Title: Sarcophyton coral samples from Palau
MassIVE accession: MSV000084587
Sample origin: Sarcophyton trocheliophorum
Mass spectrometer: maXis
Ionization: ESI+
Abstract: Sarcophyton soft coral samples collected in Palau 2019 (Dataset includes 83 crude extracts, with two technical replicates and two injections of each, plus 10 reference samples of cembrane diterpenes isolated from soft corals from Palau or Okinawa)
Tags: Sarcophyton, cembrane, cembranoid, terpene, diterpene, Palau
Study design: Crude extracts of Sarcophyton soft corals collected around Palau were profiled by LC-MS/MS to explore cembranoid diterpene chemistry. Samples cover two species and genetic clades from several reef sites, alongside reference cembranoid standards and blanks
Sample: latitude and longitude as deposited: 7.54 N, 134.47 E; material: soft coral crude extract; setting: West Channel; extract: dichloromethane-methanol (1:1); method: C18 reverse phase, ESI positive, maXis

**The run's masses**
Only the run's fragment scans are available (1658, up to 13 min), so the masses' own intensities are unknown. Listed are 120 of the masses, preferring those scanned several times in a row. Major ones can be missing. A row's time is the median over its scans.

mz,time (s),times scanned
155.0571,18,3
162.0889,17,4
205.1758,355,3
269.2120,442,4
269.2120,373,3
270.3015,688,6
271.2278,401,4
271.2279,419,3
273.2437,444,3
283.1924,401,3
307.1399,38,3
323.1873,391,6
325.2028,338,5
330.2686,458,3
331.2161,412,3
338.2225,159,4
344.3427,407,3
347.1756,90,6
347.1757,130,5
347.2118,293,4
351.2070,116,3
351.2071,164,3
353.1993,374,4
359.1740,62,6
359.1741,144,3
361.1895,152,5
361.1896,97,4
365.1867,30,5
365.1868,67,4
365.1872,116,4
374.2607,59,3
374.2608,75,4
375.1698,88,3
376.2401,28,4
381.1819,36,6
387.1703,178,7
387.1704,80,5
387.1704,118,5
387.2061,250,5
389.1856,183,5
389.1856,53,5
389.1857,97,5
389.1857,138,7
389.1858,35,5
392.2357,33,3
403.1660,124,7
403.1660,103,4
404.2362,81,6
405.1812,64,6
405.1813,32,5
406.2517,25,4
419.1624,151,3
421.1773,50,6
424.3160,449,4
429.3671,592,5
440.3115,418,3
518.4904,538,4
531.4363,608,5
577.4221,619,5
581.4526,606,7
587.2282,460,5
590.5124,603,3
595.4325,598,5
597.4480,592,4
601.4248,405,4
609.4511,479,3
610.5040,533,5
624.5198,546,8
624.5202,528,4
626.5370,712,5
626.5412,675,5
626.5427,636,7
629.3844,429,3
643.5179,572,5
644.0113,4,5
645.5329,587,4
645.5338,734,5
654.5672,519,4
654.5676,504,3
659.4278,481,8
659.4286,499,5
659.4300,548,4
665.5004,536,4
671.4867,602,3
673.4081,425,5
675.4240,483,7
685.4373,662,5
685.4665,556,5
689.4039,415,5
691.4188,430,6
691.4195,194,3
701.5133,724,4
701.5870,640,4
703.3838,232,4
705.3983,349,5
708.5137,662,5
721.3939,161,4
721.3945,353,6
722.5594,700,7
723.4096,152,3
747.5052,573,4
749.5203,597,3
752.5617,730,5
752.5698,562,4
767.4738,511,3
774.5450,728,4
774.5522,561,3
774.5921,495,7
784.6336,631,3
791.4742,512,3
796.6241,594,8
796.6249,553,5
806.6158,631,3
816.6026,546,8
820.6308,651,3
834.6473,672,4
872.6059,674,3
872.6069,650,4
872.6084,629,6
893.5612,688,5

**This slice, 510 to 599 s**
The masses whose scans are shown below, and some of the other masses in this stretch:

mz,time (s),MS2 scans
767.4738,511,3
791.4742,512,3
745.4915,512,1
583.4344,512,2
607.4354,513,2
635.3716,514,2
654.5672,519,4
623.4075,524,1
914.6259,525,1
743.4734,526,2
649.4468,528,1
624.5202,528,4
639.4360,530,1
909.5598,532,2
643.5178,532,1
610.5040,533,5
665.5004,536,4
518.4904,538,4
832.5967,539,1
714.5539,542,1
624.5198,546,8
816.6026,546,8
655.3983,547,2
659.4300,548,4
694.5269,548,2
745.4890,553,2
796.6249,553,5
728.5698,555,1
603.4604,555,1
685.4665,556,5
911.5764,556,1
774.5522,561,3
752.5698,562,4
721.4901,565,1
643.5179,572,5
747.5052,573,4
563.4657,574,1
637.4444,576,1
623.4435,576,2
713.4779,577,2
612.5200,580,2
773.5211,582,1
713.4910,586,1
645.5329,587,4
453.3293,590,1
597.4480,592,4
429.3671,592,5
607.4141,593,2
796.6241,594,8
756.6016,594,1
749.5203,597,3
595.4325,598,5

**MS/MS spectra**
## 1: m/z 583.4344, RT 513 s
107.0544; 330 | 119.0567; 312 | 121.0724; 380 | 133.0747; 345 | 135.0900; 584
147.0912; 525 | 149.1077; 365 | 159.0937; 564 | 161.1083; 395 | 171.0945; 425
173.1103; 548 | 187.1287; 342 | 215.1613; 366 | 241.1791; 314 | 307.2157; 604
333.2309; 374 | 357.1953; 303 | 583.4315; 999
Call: Fragments with one fitting formula: 149.1077 C9H13N2+.

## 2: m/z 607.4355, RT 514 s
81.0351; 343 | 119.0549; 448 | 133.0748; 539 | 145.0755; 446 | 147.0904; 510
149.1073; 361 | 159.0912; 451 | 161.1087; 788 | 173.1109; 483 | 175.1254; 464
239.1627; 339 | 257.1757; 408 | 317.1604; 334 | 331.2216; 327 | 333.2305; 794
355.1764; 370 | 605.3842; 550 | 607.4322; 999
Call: Fragments with one fitting formula: 149.1073 C9H13N2+.

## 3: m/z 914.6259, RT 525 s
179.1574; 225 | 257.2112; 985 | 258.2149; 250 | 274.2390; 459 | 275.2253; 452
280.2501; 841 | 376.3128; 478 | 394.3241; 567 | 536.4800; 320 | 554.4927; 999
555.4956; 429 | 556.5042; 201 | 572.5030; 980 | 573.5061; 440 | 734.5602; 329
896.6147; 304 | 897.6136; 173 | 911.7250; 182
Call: Losses from the precursor: H2O to 896.6147, C6H12O6 to 734.5602.

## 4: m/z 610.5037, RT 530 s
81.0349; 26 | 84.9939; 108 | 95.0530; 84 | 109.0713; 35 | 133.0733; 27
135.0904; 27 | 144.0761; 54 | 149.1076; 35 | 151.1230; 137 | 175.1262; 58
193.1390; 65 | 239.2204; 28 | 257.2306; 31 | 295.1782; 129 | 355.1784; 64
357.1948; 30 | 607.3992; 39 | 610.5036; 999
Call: Fragments with one fitting formula: 151.1230 C9H15N2+, 149.1076 C9H13N2+.

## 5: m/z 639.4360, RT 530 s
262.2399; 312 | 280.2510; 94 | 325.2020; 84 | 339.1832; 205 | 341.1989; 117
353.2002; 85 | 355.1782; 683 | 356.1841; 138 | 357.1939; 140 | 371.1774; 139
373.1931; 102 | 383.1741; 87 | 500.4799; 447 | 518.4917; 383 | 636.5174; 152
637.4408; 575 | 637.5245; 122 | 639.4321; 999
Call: Not annotated.

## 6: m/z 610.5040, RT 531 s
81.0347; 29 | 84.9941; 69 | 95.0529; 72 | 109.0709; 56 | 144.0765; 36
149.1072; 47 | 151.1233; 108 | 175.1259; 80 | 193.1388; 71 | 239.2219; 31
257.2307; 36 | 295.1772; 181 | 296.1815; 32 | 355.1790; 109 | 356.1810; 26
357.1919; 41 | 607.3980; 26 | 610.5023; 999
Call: Fragments with one fitting formula: 151.1233 C9H15N2+, 149.1072 C9H13N2+, 144.0765 C5H10N3O2+.

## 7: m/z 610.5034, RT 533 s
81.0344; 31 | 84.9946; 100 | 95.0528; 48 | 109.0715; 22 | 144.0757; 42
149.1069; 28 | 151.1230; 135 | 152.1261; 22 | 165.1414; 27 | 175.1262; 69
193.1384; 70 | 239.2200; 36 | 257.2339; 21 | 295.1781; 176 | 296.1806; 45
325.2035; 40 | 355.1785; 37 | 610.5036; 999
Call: Fragments with one fitting formula: 151.1230 C9H15N2+, 149.1069 C9H13N2+.

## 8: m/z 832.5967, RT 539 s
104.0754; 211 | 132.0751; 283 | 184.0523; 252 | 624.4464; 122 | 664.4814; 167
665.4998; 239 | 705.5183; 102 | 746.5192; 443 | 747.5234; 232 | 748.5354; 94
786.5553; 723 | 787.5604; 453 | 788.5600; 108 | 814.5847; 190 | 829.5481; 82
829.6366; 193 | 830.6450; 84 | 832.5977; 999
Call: Losses from the precursor: H2O to 814.5847, C2H6O to 786.5553.

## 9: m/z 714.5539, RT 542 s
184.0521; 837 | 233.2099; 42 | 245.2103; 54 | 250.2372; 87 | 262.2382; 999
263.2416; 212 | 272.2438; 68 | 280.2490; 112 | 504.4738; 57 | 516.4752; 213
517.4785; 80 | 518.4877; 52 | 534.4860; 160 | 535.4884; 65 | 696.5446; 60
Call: Likely the lipid HexCer 34:2;O3 (C40H75NO9, [M+H]+). Estimated probability 0.76.
Assigned peaks:
- 184.0521: C12H8O2+•
- 245.2103: C14H29O3+
- 262.2382: C14H32NO3+

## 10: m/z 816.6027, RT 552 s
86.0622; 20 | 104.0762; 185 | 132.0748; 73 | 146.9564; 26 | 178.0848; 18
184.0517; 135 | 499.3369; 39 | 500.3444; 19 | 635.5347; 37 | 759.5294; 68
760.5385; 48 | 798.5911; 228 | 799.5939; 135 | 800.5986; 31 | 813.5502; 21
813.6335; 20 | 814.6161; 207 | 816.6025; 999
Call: Losses from the precursor: H2O to 798.5911, C4H8 to 760.5385.

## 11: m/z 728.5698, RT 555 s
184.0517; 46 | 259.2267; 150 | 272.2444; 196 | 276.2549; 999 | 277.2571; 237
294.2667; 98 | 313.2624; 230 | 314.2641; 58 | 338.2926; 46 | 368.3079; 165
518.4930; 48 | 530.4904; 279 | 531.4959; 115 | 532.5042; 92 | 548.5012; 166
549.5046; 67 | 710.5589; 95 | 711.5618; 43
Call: Best ion formula, uncertain: C41H78NO9+. This scan alone may not settle the call.

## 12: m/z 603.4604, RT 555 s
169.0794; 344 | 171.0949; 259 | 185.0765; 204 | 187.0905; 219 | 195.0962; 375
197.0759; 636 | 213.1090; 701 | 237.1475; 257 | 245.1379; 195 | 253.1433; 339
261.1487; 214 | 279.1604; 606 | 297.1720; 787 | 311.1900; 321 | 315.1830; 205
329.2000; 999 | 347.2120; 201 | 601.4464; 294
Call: No confident match or formula.

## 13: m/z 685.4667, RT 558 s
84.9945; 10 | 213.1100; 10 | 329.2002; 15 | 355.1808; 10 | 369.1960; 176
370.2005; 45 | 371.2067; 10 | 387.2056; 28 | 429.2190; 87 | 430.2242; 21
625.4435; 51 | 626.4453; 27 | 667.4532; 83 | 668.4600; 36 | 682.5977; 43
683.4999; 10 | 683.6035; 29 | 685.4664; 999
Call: Losses from the precursor: H2O to 667.4532, C2H4O2 to 625.4435.

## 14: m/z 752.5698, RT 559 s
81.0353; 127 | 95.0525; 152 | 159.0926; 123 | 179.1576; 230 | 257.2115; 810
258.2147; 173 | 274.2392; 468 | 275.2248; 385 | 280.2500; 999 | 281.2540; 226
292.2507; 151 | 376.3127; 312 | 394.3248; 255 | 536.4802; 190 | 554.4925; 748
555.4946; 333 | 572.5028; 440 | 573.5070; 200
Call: Best ion formula, uncertain: C43H78NO9+. This ion alone may not settle the call.

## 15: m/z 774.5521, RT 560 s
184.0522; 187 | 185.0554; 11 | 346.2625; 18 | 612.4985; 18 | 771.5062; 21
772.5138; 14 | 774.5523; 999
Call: Likely the lipid HexCer 37:4;O3 (C43H77NO9, [M+Na]+). This scan alone may not settle the call. Estimated probability 0.77.
Assigned peaks:
- 184.0522: C12H8O2+•
- 774.5523: C43H77NNaO9+ (precursor)

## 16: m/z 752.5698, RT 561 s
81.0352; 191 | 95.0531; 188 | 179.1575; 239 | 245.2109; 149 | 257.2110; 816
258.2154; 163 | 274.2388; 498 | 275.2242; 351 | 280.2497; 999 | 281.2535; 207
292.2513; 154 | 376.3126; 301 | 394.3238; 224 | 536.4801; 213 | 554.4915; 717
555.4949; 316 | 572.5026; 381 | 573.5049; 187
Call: Appears at about the same time as scan 15, and the two masses fit one molecule, C43H77NO9, as [M+Na]+ there and [M+H]+ here. The ion is then C43H78NO9+.

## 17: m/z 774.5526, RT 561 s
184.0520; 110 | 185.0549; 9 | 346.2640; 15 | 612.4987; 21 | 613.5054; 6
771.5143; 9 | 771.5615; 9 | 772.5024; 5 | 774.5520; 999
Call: Likely the lipid HexCer 37:4;O3 (C43H77NO9, [M+Na]+). This scan alone may not settle the call. Estimated probability 0.80.
Assigned peaks:
- 184.0520: C12H8O2+•
- 612.4987: C39H66NO4+
- 613.5054: C36H69O7+
- 774.5520: C43H77NNaO9+ (precursor)

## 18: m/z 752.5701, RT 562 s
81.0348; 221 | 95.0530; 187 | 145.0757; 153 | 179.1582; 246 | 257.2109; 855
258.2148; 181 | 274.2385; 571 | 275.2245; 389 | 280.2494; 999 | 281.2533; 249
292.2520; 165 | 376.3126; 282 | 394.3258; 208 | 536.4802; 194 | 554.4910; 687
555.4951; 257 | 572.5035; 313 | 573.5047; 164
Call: Appears at about the same time as scan 15, and together they fit one molecule, C43H77NO9, as [M+Na]+ there and [M+H]+ here. The ion is then C43H78NO9+.
Assigned peaks:
- 257.2109: C15H29O3+
- 274.2385: C15H32NO3+
- 275.2245: C18H29NO+•
- 376.3126: C28H40+•
- 572.5035: C37H66NO3+
- 573.5047: C41H65O+

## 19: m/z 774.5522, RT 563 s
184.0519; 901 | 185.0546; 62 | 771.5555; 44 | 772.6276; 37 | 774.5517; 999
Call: Likely the lipid HexCer 37:4;O3 (C43H77NO9, [M+Na]+). This scan alone may not settle the call. Estimated probability 0.77.
Assigned peaks:
- 184.0519: C12H8O2+•
- 774.5517: C43H77NNaO9+ (precursor)

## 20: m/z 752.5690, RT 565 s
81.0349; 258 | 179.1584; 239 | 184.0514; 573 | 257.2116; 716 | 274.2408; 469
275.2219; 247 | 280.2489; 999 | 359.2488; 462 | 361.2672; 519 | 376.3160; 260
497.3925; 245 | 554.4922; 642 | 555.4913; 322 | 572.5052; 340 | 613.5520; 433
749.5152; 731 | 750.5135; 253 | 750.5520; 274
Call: Comes out with scan 15, and the two masses fit one molecule, C43H77NO9, as [M+Na]+ there and [M+H]+ here. The ion is then C43H78NO9+.

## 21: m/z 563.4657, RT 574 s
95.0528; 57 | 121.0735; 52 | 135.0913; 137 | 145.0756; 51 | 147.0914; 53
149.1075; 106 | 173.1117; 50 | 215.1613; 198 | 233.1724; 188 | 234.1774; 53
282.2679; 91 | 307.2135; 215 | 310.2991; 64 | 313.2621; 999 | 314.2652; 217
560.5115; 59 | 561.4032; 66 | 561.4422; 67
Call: Fragments with one fitting formula: 149.1075 C9H13N2+, 135.0913 C8H11N2+. Candidate ion formulas, none certain: C30H63N2O7+ 0.26.

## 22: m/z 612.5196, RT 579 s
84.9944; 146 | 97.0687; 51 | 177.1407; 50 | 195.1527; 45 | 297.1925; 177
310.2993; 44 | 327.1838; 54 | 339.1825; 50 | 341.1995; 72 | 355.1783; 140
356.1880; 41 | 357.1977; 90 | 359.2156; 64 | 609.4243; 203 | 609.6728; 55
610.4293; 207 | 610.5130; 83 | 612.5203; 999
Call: Unassigned.

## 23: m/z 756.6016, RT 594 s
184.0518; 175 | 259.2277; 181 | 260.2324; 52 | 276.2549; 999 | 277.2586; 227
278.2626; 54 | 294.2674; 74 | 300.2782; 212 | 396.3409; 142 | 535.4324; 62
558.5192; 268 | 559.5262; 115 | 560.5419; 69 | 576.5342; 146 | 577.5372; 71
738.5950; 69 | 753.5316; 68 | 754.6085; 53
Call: Best ion formula, uncertain: C43H82NO9+. This scan alone may not settle the call.

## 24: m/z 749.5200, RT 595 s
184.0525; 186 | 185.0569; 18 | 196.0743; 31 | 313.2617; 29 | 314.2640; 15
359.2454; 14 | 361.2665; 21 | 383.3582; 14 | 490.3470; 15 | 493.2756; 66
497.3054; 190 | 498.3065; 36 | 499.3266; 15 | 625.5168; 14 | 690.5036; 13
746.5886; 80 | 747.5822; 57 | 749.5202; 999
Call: Not annotated.

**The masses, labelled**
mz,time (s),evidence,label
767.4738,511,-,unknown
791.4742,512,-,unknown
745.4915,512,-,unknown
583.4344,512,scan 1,unknown
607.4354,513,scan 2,unknown
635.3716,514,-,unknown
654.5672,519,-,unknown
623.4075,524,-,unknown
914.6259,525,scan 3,unknown
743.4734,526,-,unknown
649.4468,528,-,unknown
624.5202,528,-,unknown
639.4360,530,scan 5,unknown
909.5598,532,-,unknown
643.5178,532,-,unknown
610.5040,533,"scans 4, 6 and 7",unknown
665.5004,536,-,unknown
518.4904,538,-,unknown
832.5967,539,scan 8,unknown
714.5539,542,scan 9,"likely HexCer 34:2;O3, C40H75NO9 [M+H]+"
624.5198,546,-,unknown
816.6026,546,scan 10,unknown
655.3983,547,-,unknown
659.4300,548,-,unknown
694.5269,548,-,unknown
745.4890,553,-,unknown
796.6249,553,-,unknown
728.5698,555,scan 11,tentatively C41H78NO9+
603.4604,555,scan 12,unknown
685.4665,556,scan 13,unknown
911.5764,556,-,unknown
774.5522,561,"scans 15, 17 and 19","likely HexCer 37:4;O3, C43H77NO9 [M+Na]+"
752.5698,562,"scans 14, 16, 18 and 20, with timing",probably [M+H]+ of the molecule that gives 774.5522 (likely HexCer 37:4;O3)
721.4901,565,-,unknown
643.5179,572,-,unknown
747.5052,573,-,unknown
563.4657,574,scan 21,unknown
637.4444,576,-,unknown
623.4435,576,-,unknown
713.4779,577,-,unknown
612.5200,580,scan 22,unknown
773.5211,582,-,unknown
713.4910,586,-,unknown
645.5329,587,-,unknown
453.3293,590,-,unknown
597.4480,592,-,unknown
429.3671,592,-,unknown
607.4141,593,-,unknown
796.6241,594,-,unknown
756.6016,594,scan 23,tentatively C43H82NO9+
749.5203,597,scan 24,unknown
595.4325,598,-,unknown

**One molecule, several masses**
- At 561 s, 2 masses probably come from one molecule, likely HexCer 37:4;O3 (C43H77NO9): 774.5522 [M+Na]+ and 752.5698 [M+H]+.